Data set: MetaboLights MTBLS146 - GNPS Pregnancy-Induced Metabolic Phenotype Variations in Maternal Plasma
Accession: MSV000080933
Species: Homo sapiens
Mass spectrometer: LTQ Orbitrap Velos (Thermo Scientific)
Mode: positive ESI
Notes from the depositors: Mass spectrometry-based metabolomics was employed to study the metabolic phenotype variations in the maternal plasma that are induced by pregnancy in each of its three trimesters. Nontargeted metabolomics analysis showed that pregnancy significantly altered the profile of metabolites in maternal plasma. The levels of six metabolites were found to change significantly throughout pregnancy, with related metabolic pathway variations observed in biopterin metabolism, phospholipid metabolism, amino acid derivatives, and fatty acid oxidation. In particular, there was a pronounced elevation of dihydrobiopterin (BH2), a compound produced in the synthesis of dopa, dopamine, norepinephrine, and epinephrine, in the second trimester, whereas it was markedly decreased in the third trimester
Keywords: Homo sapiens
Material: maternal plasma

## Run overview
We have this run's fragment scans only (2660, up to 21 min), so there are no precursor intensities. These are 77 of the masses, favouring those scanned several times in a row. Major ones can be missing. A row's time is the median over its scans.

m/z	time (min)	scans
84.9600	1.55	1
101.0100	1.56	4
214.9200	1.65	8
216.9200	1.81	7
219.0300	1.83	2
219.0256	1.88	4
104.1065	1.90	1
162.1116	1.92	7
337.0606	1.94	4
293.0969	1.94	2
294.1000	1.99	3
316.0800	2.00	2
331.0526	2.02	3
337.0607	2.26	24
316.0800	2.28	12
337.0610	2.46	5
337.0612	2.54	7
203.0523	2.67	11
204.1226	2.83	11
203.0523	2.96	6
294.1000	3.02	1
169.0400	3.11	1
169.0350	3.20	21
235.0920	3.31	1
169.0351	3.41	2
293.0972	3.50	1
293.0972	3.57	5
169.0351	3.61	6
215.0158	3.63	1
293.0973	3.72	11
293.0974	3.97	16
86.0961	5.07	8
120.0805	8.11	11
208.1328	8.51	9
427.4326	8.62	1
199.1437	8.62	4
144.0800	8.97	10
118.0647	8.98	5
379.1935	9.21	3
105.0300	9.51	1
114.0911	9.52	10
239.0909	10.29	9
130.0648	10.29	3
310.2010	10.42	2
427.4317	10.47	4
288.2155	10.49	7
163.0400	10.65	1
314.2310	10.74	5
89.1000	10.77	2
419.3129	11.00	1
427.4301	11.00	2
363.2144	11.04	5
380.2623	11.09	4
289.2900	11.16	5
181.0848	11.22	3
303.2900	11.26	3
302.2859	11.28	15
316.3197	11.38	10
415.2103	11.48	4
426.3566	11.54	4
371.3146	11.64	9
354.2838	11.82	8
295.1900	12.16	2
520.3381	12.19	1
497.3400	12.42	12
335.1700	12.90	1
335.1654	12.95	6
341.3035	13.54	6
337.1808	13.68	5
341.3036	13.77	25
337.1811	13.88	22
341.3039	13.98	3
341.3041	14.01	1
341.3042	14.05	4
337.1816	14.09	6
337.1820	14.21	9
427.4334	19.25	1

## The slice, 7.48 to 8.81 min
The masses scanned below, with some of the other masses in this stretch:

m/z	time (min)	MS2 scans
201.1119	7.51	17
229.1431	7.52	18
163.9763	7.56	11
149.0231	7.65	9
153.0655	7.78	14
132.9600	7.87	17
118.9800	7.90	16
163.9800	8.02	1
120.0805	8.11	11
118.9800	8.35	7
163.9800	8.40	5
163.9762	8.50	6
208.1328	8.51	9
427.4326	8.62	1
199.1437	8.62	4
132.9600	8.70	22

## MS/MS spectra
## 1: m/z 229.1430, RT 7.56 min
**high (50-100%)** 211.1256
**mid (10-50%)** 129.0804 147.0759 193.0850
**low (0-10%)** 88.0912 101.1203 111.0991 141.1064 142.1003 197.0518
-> Best ion formula, uncertain: C12H21O4+. A better scan would help confirm this. Much of the strong signal is not assigned to this ion.

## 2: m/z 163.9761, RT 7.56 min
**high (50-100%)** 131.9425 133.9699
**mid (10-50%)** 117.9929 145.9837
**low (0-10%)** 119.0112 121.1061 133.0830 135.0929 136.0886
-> Reads as inorganic or metal-containing ion. A better scan would help confirm this. Confidence 0.75.

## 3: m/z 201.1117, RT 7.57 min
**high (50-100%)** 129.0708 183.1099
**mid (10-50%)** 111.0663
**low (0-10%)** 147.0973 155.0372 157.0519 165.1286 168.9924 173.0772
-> Best ion formula, uncertain: C10H17O4+. A better scan would help confirm this.

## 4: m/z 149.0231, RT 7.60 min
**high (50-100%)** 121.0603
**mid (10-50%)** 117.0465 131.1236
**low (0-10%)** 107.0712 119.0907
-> Best ion formula, uncertain: C8H5O3+. A better scan would help confirm this. Much of the strong signal is not assigned to this ion.

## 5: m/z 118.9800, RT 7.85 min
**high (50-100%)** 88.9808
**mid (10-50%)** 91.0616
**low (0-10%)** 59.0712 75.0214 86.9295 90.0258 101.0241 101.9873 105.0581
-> Reads as inorganic or metal-containing ion. A better scan would help confirm this. Confidence 0.78.

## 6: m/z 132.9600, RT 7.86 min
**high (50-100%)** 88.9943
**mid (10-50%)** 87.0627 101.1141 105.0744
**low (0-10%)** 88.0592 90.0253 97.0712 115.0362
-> Reads as inorganic or metal-containing ion. A better scan would help confirm this. Confidence 0.78.

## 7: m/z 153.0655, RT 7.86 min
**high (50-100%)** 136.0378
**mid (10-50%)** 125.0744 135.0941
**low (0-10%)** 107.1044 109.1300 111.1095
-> Best ion formula, uncertain: C7H9N2O2+. Confidence 0.63.
Peak formulas, by exact mass: m/z 136.0378 C7H6NO2+ (loss of NH3)
Structure candidates for C7H8N2O2 [M+H]+, most likely first: N1-Methyl-4-pyridone-3-carboxamide, Cn1ccc(=O)c(C(N)=O)c1: 0.19; something else: 0.81

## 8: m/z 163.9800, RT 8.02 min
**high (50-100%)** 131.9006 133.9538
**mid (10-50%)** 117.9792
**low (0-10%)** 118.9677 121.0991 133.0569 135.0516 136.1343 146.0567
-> Reads as inorganic or metal-containing ion. A better scan would help confirm this. Confidence 0.78.

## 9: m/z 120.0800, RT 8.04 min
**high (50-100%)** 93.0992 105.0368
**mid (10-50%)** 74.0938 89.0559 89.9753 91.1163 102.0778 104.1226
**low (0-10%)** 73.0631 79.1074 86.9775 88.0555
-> Best ion formula, uncertain: C8H10N+. A better scan would help confirm this. Much of the strong signal is not assigned to this ion.

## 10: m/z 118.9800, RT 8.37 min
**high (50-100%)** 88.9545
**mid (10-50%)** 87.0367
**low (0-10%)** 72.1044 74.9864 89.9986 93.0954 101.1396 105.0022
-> Reads as inorganic or metal-containing ion. A better scan would help confirm this. Confidence 0.78.

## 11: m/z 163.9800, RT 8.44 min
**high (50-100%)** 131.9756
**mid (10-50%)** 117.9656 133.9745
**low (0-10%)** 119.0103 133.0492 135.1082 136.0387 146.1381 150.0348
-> Reads as inorganic or metal-containing ion. A better scan would help confirm this. Confidence 0.78.

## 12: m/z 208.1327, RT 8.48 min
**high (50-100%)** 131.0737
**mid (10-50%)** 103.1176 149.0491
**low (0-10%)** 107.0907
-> Best ion formula, uncertain: C12H18NO2+. A better scan would help confirm this. Confidence 0.74.

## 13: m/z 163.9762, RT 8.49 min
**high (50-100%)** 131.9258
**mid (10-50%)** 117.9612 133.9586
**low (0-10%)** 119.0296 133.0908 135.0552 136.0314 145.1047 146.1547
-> Reads as inorganic or metal-containing ion. A better scan would help confirm this. Confidence 0.72.

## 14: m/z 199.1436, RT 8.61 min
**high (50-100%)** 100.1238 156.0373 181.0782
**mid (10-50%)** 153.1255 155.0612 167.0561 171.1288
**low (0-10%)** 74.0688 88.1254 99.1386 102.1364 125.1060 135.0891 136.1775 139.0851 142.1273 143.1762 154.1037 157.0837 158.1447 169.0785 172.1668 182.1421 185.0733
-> Best ion formula, uncertain: C10H19N2O2+. This ion alone may not settle the call. Much of the strong signal is not assigned to this ion.

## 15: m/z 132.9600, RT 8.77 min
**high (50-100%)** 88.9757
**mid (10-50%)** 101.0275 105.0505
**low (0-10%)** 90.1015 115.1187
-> Reads as inorganic or metal-containing ion. A better scan would help confirm this. Confidence 0.78.

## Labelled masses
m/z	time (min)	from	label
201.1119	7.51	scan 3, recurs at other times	tentatively C10H17O4+ (perhaps background, or a peak's tail)
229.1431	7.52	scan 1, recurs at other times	tentatively C12H21O4+ (the spectrum may be mixed) (perhaps background, or a peak's tail)
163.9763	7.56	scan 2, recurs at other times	probably an inorganic or metal-containing ion (perhaps background, or a peak's tail)
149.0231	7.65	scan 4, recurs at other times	tentatively C8H5O3+ (the spectrum may be mixed) (perhaps background, or a peak's tail)
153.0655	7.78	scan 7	tentatively C7H9N2O2+
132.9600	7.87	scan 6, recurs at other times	probably an inorganic or metal-containing ion (perhaps background, or a peak's tail)
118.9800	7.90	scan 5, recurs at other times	probably an inorganic or metal-containing ion (perhaps background, or a peak's tail)
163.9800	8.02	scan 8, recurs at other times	probably an inorganic or metal-containing ion (perhaps background, or a peak's tail)
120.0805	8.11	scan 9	tentatively C8H10N+ (the spectrum may be mixed)
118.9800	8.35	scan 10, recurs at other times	probably an inorganic or metal-containing ion (perhaps background, or a peak's tail)
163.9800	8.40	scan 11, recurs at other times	probably an inorganic or metal-containing ion (perhaps background, or a peak's tail)
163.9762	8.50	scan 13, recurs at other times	probably an inorganic or metal-containing ion (perhaps background, or a peak's tail)
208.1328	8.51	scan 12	tentatively C12H18NO2+
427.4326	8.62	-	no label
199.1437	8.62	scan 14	tentatively C10H19N2O2+ (the spectrum may be mixed)
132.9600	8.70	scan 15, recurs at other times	probably an inorganic or metal-containing ion (perhaps background, or a peak's tail)